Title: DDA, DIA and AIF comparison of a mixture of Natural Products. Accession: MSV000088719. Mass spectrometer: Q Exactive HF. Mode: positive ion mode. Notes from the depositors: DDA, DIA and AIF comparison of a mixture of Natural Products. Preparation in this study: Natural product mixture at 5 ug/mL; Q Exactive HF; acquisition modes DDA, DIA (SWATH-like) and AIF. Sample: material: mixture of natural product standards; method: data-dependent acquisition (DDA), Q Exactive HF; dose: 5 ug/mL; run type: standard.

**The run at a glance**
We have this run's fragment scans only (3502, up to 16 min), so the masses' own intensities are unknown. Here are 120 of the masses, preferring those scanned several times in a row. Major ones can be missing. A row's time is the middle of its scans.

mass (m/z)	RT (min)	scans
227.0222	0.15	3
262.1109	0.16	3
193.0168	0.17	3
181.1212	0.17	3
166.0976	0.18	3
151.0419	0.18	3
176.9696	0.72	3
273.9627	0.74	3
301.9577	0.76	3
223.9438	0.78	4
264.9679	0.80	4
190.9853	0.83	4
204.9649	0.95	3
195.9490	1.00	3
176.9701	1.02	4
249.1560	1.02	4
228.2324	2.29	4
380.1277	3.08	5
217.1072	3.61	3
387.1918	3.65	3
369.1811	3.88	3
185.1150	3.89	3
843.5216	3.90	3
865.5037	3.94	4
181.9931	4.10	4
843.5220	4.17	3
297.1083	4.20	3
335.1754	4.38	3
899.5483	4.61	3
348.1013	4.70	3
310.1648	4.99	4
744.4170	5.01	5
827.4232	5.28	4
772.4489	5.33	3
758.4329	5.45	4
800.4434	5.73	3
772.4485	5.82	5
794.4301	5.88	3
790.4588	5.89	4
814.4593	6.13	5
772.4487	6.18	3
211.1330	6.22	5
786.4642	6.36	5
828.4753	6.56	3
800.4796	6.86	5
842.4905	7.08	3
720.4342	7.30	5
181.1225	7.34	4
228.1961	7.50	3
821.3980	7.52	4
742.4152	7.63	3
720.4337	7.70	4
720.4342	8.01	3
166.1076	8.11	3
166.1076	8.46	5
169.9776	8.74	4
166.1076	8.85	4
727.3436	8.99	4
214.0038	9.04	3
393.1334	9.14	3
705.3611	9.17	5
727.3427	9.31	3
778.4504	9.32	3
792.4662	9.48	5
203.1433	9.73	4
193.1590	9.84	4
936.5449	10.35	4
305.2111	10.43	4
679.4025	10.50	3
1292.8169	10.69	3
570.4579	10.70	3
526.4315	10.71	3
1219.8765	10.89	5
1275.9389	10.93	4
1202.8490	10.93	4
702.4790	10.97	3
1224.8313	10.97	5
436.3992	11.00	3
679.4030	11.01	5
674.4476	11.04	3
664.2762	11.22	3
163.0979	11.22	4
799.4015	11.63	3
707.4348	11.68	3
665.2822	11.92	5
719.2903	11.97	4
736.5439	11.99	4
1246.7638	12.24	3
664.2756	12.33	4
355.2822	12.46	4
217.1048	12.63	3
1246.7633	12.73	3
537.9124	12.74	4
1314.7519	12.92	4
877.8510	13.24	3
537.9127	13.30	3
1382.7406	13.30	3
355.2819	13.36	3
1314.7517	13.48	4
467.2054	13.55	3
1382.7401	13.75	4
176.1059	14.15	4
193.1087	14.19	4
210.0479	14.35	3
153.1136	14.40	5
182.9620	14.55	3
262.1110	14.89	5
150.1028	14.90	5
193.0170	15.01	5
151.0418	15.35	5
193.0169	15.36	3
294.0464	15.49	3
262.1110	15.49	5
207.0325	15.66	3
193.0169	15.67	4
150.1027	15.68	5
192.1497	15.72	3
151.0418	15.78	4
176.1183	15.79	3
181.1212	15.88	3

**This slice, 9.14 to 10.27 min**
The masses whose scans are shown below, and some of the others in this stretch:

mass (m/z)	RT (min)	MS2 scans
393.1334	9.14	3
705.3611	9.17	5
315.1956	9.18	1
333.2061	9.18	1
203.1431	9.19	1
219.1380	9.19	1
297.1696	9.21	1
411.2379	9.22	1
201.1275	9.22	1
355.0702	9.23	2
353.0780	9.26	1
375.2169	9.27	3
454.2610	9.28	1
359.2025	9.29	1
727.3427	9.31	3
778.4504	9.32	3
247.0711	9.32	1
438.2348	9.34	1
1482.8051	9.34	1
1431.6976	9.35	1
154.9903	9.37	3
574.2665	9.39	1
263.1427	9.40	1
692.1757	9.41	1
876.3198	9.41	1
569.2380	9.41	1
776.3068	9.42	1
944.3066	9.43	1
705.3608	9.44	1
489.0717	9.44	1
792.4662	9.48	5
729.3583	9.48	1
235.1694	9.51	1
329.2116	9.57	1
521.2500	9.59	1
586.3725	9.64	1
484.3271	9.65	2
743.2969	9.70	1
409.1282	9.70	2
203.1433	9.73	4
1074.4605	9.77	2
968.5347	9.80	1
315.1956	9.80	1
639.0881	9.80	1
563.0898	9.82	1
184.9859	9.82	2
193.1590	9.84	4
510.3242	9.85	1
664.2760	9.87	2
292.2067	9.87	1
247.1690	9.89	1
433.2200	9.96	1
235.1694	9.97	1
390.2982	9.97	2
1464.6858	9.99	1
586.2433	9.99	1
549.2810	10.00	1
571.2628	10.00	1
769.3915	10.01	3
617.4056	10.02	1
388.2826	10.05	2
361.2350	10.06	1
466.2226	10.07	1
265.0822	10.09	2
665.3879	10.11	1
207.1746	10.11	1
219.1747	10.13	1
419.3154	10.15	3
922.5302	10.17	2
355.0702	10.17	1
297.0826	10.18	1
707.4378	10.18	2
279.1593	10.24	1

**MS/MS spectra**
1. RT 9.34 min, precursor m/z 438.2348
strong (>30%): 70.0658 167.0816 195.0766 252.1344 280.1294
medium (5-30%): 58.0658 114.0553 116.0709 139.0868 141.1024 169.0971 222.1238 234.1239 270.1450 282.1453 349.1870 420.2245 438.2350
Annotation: C20H32N5O6+; most likely C20H31N5O6 as [M+H]+. No structure assigned.
Annotated peaks:
- 58.0658 C3H8N+
- 70.0658 C4H8N+
- 114.0553 C5H8NO2+
- 116.0709 C5H10NO2+
- 139.0868 C7H11N2O+
- 141.1024 C7H13N2O+
- 167.0816 C8H11N2O2+
- 169.0971 C8H13N2O2+
- 195.0766 C9H11N2O3+
- 222.1238 C11H16N3O2+
- 234.1239 C12H16N3O2+
- 252.1344 C12H18N3O3+
- 270.1450 C12H20N3O4+
- 280.1294 C13H18N3O4+
- 282.1453 C13H20N3O4+
- 349.1870 C17H25N4O4+
- 420.2245 C20H30N5O5+
- 438.2350 precursor
Candidates for C20H31N5O6 [M+H]+, with the chance of each:
- CC1NC(=O)C(C)N(C)C(=O)C2CCCN2C(=O)C(N)COC(=O)C2CCCN2C1=O, p=23%
- other, p=77%

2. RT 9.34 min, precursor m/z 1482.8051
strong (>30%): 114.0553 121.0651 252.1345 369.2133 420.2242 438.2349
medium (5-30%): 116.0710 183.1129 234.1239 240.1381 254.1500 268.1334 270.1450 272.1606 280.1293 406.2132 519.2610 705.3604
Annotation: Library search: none. No confident formula. By mass alone: 121.0651 C8H9O+, 116.0710 C5H10NO2+, 114.0553 C5H8NO2+.

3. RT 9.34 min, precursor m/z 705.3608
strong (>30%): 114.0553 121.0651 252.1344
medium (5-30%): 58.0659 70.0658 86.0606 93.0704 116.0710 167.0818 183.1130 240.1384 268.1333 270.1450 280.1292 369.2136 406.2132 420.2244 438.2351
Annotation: [M+H]+ of C37H48N6O8; a weak lead is Antibiotic A-54556B, CC=CC=CC=CC(=O)NC(Cc1ccccc1)C(=O)NC1COC(=O)C2CCCN2C(=O)C(C)NC(=O)C(C)N(C)C(=O)C2CCCN2C1=O or something close to it. Class: Peptidomimetics.
Annotated peaks:
- 58.0659 C3H8N+
- 70.0658 C4H8N+
- 86.0606 C4H8NO+
- 93.0704 C7H9+
- 114.0553 C5H8NO2+
- 116.0710 C5H10NO2+
- 121.0651 C8H9O+
- 167.0818 C8H11N2O2+
- 183.1130 C9H15N2O2+
- 240.1384 C16H18NO+
- 252.1344 C12H18N3O3+
- 268.1333 C17H18NO2+
- 270.1450 C12H20N3O4+
- 280.1292 C13H18N3O4+
- 369.2136 C17H29N4O5+
- 406.2132 C24H28N3O3+
- 420.2244 C20H30N5O5+
- 438.2351 C20H32N5O6+

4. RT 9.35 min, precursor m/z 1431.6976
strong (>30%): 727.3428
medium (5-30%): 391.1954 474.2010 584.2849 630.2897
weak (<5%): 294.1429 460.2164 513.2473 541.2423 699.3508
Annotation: Best ion formula, uncertain: C74H96N12NaO16+. Some main peaks are unassigned, so the spectrum may be mixed.

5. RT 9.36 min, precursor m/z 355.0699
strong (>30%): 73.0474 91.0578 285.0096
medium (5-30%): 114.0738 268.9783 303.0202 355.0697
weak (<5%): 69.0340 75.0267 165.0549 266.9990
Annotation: Likely siloxane background ion.

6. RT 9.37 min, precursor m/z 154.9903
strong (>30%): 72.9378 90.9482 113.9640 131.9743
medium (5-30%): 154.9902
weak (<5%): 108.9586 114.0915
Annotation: Likely inorganic or metal-containing ion.

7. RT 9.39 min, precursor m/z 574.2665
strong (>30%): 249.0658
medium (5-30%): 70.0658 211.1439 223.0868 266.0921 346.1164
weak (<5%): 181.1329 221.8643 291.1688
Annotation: Best ion formula, uncertain: C31H36N5O6+.
Annotated peaks:
- 70.0658 C4H8N+
- 211.1439 C11H19N2O2+
- 223.0868 C14H11N2O+
- 249.0658 C15H9N2O2+
- 266.0921 C15H12N3O2+

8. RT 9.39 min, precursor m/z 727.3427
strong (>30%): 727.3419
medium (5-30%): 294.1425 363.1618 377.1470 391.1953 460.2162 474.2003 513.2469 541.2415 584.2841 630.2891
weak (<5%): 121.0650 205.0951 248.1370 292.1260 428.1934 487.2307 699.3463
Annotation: [M+Na]+ of C37H48N6O8; a weak lead is Antibiotic A-54556B, CC=CC=CC=CC(=O)NC(Cc1ccccc1)C(=O)NC1COC(=O)C2CCCN2C(=O)C(C)NC(=O)C(C)N(C)C(=O)C2CCCN2C1=O or something close to it. Class: Peptidomimetics.
Annotated peaks:
- 121.0650 C8H9O+
- 205.0951 C9H14N2NaO2+
- 248.1370 C11H19N3NaO2+
- 292.1260 C9H18N5O6+
- 294.1425 C12H21N3NaO4+
- 428.1934 C21H26N5O5+
- 460.2162 C20H31N5NaO6+
- 584.2841 C31H39N5NaO5+
- 630.2891 C32H41N5NaO7+
- 727.3419 precursor

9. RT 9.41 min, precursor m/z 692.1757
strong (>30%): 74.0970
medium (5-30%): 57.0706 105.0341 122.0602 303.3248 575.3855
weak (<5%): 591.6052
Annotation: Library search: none. Ranked ion formulas (unconfirmed): C38H30NO12+ 0.19. By mass alone: 122.0602 C7H8NO+, 74.0970 C4H12N+.

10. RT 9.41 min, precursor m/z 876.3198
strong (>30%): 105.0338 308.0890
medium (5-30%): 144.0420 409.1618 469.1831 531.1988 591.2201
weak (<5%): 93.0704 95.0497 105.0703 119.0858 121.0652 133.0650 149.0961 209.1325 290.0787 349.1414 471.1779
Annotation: Tentatively Paclitaxel, CC(=O)OC1C(=O)C2(C)C(O)CC3OCC3(OC(C)=O)C2C(OC(=O)c2ccccc2)C2(O)CC(OC(=O)C(O)C(NC(=O)c3ccccc3)c3ccccc3)C(C)=C1C2(C)C (C47H51NO14, [M+Na]+). Class: Prenol lipids.
Annotated peaks:
- 105.0338 C7H5O+
- 105.0703 C8H9+
- 133.0650 C9H9O+
- 144.0420 C7H7NNaO+
- 290.0787 C16H13NNaO3+
- 308.0890 C16H15NNaO4+
- 409.1618 C22H26NaO6+
- 469.1831 C24H30NaO8+
- 531.1988 C29H32NaO8+
- 591.2201 C31H36NaO10+
Candidates for C47H51NO14 [M+Na]+, with the chance of each:
- Paclitaxel, CC(=O)OC1C(=O)C2(C)C(O)CC3OCC3(OC(C)=O)C2C(OC(=O)c2ccccc2)C2(O)CC(OC(=O)C(O)C(NC(=O)c3ccccc3)c3ccccc3)C(C)=C1C2(C)C, p=56%
- CC(=O)OC1C(=O)C2(C)C(O)CC3OCC3(OC(=O)c3ccccc3)C2C(OC(C)=O)C2(O)CC(OC(=O)C(O)C(NC(=O)c3ccccc3)c3ccccc3)C(C)=C1C2(C)C, p=5%
- CC(=O)OC1C(=O)C2(C)C(O)CC(OC(C)=O)C3(CO3)C2C(OC(=O)c2ccccc2)C2(O)CC(OC(=O)C(O)C(NC(=O)c3ccccc3)c3ccccc3)C(C)=C1C2(C)C, p=4%
- other, p=35%

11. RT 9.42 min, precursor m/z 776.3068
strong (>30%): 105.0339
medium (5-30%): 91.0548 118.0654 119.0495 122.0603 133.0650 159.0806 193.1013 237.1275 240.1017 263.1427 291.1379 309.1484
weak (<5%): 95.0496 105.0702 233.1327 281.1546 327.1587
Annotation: Best ion formula, uncertain: C45H46NO11+.
Annotated peaks:
- 91.0548 C7H7+
- 95.0496 C6H7O+
- 105.0339 C7H5O+
- 105.0702 C8H9+
- 118.0654 C8H8N+
- 119.0495 C8H7O+
- 122.0603 C7H8NO+
- 133.0650 C9H9O+
- 159.0806 C11H11O+
- 193.1013 C15H13+
- 233.1327 C18H17+
- 237.1275 C17H17O+
- 240.1017 C15H14NO2+
- 263.1427 C19H19O+
- 281.1546 C19H21O2+
- 291.1379 C20H19O2+
- 309.1484 C20H21O3+
Candidates, with the chance of each:
- CC(=O)OC1C2=C(C)C(OC(=O)C(O)C(NC(=O)c3ccccc3)c3ccccc3)CC(O)(C(OC(=O)c3ccccc3)c3ccccc3C1OC(C)=O)C2(C)C as [M+H]+, p=14%
- C=C1C2=CC(=O)C3(C)C(O)CC4OCC4(OC(C)=O)C3C(OC(=O)c3ccccc3)C(O)(CC1OC(=O)C(O)C(NC(=O)c1ccccc1)c1ccccc1)C2(C)C as [M+H-H2O]+, p=7%
- other, p=79%

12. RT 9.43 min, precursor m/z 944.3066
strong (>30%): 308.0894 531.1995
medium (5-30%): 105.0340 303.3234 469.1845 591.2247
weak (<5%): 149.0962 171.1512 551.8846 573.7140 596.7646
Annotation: Best ion formula, uncertain: C48H50F3NNaO14+.
Annotated peaks:
- 149.0962 C10H13O+
Candidates for C48H50F3NO14 [M+Na]+, with the chance of each:
- CC(=O)OC1C(=O)C2(C)C(O)CC3OCC3(OC(C)=O)C2C(OC(=O)c2ccccc2)C2(O)CC(OC(=O)C(O)C(NC(=O)c3ccccc3)c3ccc(C(F)(F)F)cc3)C(C)=C1C2(C)C, p=28%
- CC(=O)OC1C(=O)C2(C)C(O)CC3OCC3(OC(C)=O)C2C(OC(=O)c2ccccc2)C2C(O)C(OC(=O)C(O)C(NC(=O)c3ccccc3)c3ccc(C(F)(F)F)cc3)C(C)=C1C2(C)C, p=3%
- other, p=69%

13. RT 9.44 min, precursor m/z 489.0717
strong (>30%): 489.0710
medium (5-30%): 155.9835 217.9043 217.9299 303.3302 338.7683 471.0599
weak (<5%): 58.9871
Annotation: Likely inorganic or metal-containing ion.

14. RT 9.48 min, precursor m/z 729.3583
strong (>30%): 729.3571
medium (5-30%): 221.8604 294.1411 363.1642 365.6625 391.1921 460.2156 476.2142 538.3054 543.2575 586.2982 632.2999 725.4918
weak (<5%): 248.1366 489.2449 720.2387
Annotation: C37H50N6NaO8+; most likely C37H50N6O8 as [M+Na]+. No structure assigned.
Annotated peaks:
- 294.1411 C9H20N5O6+
- 363.1642 C15H24N4NaO5+
- 476.2142 C22H30N5O7+
- 538.3054 C32H41N3NaO3+
- 586.2982 C28H43N4NaO8+•
- 729.3571 precursor
Candidates for C37H50N6O8 [M+Na]+, with the chance of each:
- CCCC=CC=CC(=O)NC(Cc1ccccc1)C(=O)NC1COC(=O)C2CCCN2C(=O)C(C)NC(=O)C(C)N(C)C(=O)C2CCCN2C1=O (in silico), p=14%
- other, p=86%

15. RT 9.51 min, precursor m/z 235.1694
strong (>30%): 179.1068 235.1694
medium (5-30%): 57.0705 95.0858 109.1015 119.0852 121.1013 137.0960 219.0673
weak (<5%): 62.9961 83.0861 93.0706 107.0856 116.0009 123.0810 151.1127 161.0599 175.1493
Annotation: C15H23O2+; most likely C15H22O2 as [M+H]+. No structure assigned.
Annotated peaks:
- 57.0705 C4H9+
- 95.0858 C7H11+
- 109.1015 C8H13+
- 119.0852 C9H11+
- 121.1013 C9H13+
- 137.0960 C9H13O+
- 179.1068 C11H15O2+
- 235.1694 precursor
Candidates for C15H22O2 [M+H]+, with the chance of each:
- 3,5-Ditert-butyl-4-hydroxybenzaldehyde, CC(C)(C)c1cc(C=O)cc(C(C)(C)C)c1O, p=44%
- 5,7-ditert-butyl-1-oxaspiro[2.5]octa-4,7-dien-6-one, CC(C)(C)C1=CC2(C=C(C(C)(C)C)C1=O)CO2, p=4%
- 3-acetyl-2,5-ditert-butylcyclopenta-2,4-dien-1-one, CC(=O)C1=C(C(C)(C)C)C(=O)C(C(C)(C)C)=C1, p=4%
- other, p=48%

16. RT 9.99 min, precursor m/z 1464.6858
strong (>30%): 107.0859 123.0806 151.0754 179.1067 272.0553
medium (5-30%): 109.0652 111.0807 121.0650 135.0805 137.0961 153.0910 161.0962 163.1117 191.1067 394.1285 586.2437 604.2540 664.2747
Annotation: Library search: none. No confident formula. By mass alone: 163.1117 C11H15O+, 137.0961 C9H13O+, 135.0805 C9H11O+, 123.0806 C8H11O+, 121.0650 C8H9O+, 111.0807 C7H11O+, 109.0652 C7H9O+, 107.0859 C8H11+.

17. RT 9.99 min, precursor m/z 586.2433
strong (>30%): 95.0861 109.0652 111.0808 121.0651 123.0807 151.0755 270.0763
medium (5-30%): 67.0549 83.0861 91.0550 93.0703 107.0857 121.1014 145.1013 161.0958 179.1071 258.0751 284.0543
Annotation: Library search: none. Ranked ion formulas (unconfirmed): C26H40N3O10S+ 0.45. By mass alone: 145.1013 C11H13+, 123.0807 C8H11O+, 121.1014 C9H13+, 121.0651 C8H9O+, 111.0808 C7H11O+, 109.0652 C7H9O+, 107.0857 C8H11+, 95.0861 C7H11+, 93.0703 C7H9+, 83.0861 C6H11+.

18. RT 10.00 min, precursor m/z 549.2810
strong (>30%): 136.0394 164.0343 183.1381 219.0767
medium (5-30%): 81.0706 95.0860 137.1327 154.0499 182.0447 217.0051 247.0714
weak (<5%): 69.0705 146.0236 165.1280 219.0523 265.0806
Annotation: Putatively Antimycin A (C28H40N2O9, [M+H]+): C1(NC(=O)c2cccc(NC=O)c2O)C(=O)OC(C)C(OC(=O)CC(C)C)C(CCCCCC)C(=O)OC1C. Belongs to Organic acids and derivatives > Carboxylic acids and derivatives.
Annotated peaks:
- 81.0706 C6H9+
- 95.0860 C7H11+
- 136.0394 C7H6NO2+
- 137.1327 C10H17+
- 154.0499 C7H8NO3+
- 164.0343 C8H6NO3+
- 182.0447 C8H8NO4+
- 183.1381 C11H19O2+
- 219.0767 C11H11N2O3+
- 247.0714 C12H11N2O4+

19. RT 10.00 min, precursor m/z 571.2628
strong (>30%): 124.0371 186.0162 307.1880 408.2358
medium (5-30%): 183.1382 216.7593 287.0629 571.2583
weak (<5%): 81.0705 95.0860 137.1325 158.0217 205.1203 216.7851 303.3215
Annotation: Appears at about the same time as scan 18, and the two masses fit one molecule, C28H40N2O9, as [M+H]+ there and [M+Na]+ here. Tentatively Antimycin A, CCCCCCC1C(=O)OC(C)C(NC(=O)c2cccc(NC=O)c2O)C(=O)OC(C)C1OC(=O)CC(C)C (C28H40N2O9, [M+Na]+). Class: Benzene and substituted derivatives.
Annotated peaks:
- 124.0371 C4H7NNaO2+
- 158.0217 C7H5NNaO2+
- 183.1382 C11H19O2+
- 186.0162 C8H5NNaO3+
- 205.1203 C11H18NaO2+
- 307.1880 C16H28NaO4+
- 408.2358 C20H35NNaO6+
- 571.2583 precursor
Candidates for C28H40N2O9 [M+Na]+, with the chance of each:
- Antimycin A, CCCCCCC1C(=O)OC(C)C(NC(=O)c2cccc(NC=O)c2O)C(=O)OC(C)C1OC(=O)CC(C)C, p=65%
- Antimycin A1a, CCCCCCC1C(=O)OC(C)C(NC(=O)c2cccc(NC=O)c2O)C(=O)OC(C)C1OC(=O)C(C)CC, p=14%
- CCCCCCC1C(=O)OC(C)C(NC(=O)c2cccc(NC=O)c2O)C(=O)OC(C)C1C(C)(CC)C(=O)O, p=3%
- other, p=18%

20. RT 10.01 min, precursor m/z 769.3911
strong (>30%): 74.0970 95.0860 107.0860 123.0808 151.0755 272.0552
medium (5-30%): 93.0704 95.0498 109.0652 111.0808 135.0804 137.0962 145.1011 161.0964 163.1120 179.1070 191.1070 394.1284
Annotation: C41H57N2O12+; most likely C41H56N2O12 as [M+H]+. No structure assigned.
Annotated peaks:
- 74.0970 C4H12N+
- 93.0704 C7H9+
- 95.0498 C6H7O+
- 95.0860 C7H11+
- 107.0860 C8H11+
- 109.0652 C7H9O+
- 111.0808 C7H11O+
- 123.0808 C8H11O+
- 135.0804 C9H11O+
- 137.0962 C9H13O+
- 145.1011 C11H13+
- 151.0755 C9H11O2+
- 161.0964 C11H13O+
- 163.1120 C11H15O+
- 179.1070 C11H15O2+
- 191.1070 C12H15O2+
- 272.0552 C14H10NO5+
- 394.1284 C22H20NO6+
Candidates for C41H56N2O12 [M+H]+, with the chance of each:
- CCN(CC)C(=O)COc1cc2c(O)c3c(O)c(C)c4c(c13)C(=O)C(C)(OC=CC(OC)C(C)C(O)C(C)C(O)C(C)C(O)C(C)C=CC=C(C)C(=O)N2)O4, p=29%
- CCCNCc1c2c(O)c3c(O)c(C)c4c(c3c1O)C(=O)C(C)(OC=CC(OC)C(C)C(OC(C)=O)C(C)C(O)C(C)C(O)C(C)C=CC=C(C)C(=O)N2)O4, p=7%
- other, p=64%

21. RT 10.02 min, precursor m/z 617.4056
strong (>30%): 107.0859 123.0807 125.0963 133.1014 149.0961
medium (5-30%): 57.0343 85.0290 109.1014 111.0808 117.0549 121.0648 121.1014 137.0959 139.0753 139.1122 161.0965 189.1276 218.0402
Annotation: Best ion formula, uncertain: C36H57O8+.
Annotated peaks:
- 57.0343 C3H5O+
- 85.0290 C4H5O2+
- 107.0859 C8H11+
- 109.1014 C8H13+
- 111.0808 C7H11O+
- 117.0549 C5H9O3+
- 121.0648 C8H9O+
- 121.1014 C9H13+
- 123.0807 C8H11O+
- 125.0963 C8H13O+
- 133.1014 C10H13+
- 137.0959 C9H13O+
- 139.0753 C8H11O2+
- 139.1122 C9H15O+
- 149.0961 C10H13O+
- 161.0965 C11H13O+
- 189.1276 C13H17O+

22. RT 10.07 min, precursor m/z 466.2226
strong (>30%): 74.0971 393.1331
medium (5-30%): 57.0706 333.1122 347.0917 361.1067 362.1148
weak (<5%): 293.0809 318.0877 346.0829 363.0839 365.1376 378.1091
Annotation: C27H32NO6+; most likely C27H31NO6 as [M+H]+. No structure assigned.
Annotated peaks:
- 57.0706 C4H9+
- 74.0971 C4H12N+
- 333.1122 C21H17O4+
- 362.1148 C22H18O5+•
- 393.1331 C23H21O6+

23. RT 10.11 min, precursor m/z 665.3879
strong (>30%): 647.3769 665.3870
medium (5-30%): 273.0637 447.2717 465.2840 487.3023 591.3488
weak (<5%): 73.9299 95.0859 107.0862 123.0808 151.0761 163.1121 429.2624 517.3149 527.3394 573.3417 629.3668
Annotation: [M+Na]+ of C34H58O11; a weak lead is 3-O-Demethylmonensin B, CC1CC(C)C(O)(CO)OC1C1CC(C)C(C2(C)CCC(C3(C)CCC4(CC(O)C(C)C(C(C)C(O)C(C)C(=O)O)O4)O3)O2)O1 or something close to it. Class: Fatty Acyls.
Annotated peaks:
- 95.0859 C7H11+
- 107.0862 C8H11+
- 123.0808 C8H11O+
- 151.0761 C9H11O2+
- 163.1121 C11H15O+
- 429.2624 C24H38NaO5+
- 447.2717 C24H40NaO6+
- 487.3023 C27H44NaO6+
- 517.3149 C28H46NaO7+
- 647.3769 C34H56NaO10+
- 665.3870 precursor
Candidates for C34H58O11 [M+Na]+, with the chance of each:
- 3-O-Demethylmonensin B, CC1CC(C)C(O)(CO)OC1C1CC(C)C(C2(C)CCC(C3(C)CCC4(CC(O)C(C)C(C(C)C(O)C(C)C(=O)O)O4)O3)O2)O1, p=27%
- other, p=73%

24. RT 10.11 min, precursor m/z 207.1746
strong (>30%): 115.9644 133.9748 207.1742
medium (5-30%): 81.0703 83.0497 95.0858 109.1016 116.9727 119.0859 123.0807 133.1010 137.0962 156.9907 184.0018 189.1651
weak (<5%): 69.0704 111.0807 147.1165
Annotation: C14H23O+; most likely C14H22O as [M+H]+. No structure assigned. Some main peaks are unassigned, so the spectrum may be mixed.

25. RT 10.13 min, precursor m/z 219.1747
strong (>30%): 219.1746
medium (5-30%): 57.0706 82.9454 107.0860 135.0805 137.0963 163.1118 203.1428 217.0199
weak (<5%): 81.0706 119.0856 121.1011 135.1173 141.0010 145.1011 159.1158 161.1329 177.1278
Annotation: Ion formula C15H23O+; adduct and structure open.
Annotated peaks:
- 57.0706 C4H9+
- 81.0706 C6H9+
- 107.0860 C8H11+
- 119.0856 C9H11+
- 121.1011 C9H13+
- 135.0805 C9H11O+
- 135.1173 C10H15+
- 137.0963 C9H13O+
- 145.1011 C11H13+
- 161.1329 C12H17+
- 163.1118 C11H15O+
- 177.1278 C12H17O+
- 203.1428 C14H19O+
- 219.1746 precursor

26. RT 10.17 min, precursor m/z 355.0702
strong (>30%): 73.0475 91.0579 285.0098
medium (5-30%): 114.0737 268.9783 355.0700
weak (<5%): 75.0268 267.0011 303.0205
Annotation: Likely siloxane background ion.

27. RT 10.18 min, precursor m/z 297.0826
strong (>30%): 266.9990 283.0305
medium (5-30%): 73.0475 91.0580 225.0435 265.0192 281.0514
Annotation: Reads as iron adduct ion (FeC10H25O4S+).

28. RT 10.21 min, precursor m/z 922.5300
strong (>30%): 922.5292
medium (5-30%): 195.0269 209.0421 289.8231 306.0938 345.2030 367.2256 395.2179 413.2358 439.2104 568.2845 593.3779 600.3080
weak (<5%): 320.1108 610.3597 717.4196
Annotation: Ion formula C50H77NNaO13+; adduct and structure open.
Annotated peaks:
- 195.0269 C7H8NaO5+
- 209.0421 C8H10NaO5+
- 320.1108 C14H19NNaO6+
- 345.2030 C19H30NaO4+
- 367.2256 C22H32NaO3+
- 413.2358 C28H31NO2+•
- 439.2104 C24H32NaO6+
- 568.2845 C27H45NaO11+•
- 600.3080 C35H45NaO7+•
- 610.3597 C32H52NO10+
- 922.5292 precursor

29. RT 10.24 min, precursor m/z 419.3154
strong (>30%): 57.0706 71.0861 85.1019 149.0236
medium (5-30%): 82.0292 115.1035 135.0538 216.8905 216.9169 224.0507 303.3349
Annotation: C26H43O4+; most likely C26H42O4 as [M+H]+. No structure assigned. Class: Benzene and substituted derivatives.
Annotated peaks:
- 57.0706 C4H9+
- 71.0861 C5H11+
- 85.1019 C6H13+
- 149.0236 C8H5O3+

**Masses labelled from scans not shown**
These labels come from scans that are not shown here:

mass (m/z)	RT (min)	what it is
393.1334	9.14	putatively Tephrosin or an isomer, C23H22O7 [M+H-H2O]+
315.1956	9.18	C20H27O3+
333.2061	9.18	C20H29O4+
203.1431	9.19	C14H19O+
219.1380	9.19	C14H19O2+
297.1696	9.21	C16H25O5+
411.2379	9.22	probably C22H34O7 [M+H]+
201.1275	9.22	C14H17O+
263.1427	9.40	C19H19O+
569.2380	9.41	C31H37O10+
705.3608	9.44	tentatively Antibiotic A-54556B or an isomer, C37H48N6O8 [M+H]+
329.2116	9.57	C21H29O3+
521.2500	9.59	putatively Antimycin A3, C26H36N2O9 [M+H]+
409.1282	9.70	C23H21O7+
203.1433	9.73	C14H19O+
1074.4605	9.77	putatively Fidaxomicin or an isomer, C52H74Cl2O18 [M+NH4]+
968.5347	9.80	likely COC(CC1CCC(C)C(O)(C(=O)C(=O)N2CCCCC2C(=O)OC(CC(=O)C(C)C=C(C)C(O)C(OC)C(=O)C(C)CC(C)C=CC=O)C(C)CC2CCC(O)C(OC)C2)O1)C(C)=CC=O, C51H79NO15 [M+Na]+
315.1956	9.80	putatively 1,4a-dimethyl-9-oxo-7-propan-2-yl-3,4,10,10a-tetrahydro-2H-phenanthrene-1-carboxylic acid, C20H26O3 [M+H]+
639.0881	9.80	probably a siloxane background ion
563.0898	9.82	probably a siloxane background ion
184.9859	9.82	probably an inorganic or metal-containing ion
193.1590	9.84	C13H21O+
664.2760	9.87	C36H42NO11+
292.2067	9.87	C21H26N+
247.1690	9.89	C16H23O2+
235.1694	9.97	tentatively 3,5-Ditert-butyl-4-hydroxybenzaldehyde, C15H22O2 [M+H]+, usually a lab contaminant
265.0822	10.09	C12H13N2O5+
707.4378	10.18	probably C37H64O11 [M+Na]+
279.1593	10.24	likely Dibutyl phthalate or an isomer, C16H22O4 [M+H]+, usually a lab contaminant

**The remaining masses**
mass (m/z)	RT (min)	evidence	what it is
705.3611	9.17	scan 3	tentatively Antibiotic A-54556B or an isomer, C37H48N6O8 [M+H]+
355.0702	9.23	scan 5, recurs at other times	probably a siloxane background ion (perhaps background, or a peak's tail)
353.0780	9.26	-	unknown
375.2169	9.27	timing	probably [M+H-2H2O]+ of the molecule that gives 411.2379 (C22H34O7)
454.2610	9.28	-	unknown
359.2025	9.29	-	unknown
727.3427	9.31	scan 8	tentatively Antibiotic A-54556B or an isomer, C37H48N6O8 [M+Na]+
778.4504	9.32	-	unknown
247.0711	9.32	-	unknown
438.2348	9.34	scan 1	probably C20H31N5O6 [M+H]+
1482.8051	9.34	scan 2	unknown
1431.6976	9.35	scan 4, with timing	probably [2M+Na]+ of the molecule that gives 727.3427 (tentatively Antibiotic A-54556B or an isomer)
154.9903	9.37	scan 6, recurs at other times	probably an inorganic or metal-containing ion (perhaps background, or a peak's tail)
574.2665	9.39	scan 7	tentatively C31H36N5O6+
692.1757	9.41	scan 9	unknown
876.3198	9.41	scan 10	tentatively Paclitaxel, C47H51NO14 [M+Na]+
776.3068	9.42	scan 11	tentatively C45H46NO11+
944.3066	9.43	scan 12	tentatively C48H50F3NNaO14+
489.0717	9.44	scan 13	probably an inorganic or metal-containing ion
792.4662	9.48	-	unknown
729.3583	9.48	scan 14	probably C37H50N6O8 [M+Na]+
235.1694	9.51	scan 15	probably C15H22O2 [M+H]+
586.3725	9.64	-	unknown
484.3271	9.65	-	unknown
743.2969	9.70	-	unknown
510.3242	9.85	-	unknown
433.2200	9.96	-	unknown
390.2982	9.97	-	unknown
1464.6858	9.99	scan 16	unknown
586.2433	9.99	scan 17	unknown
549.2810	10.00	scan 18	putatively Antimycin A, C28H40N2O9 [M+H]+
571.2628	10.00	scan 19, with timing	probably [M+Na]+ of the molecule that gives 549.2810 (putatively Antimycin A)
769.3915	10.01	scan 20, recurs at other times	probably C41H56N2O12 [M+H]+ (perhaps background, or a peak's tail)
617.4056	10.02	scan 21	tentatively C36H57O8+
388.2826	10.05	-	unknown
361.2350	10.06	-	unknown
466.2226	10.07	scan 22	probably C27H31NO6 [M+H]+
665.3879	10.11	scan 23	tentatively 3-O-Demethylmonensin B or an isomer, C34H58O11 [M+Na]+
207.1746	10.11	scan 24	probably C14H22O [M+H]+ (the spectrum may be mixed)
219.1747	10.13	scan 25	C15H23O+
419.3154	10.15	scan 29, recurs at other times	probably C26H42O4 [M+H]+ (perhaps background, or a peak's tail)
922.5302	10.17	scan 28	C50H77NNaO13+
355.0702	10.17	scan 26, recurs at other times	probably a siloxane background ion (perhaps background, or a peak's tail)
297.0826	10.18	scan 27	probably an iron adduct ion

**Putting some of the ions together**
- At 9.22 min, 2 masses probably come from one molecule, C22H34O7: 411.2379 [M+H]+ and 375.2169 [M+H-2H2O]+.
- At 9.31 min, 2 masses probably come from one molecule, tentatively Antibiotic A-54556B or an isomer (C37H48N6O8): 727.3427 [M+Na]+ and 1431.6976 [2M+Na]+.
- At 10.00 min, 2 masses probably come from one molecule, putatively Antimycin A (C28H40N2O9): 549.2810 [M+H]+ and 571.2628 [M+Na]+.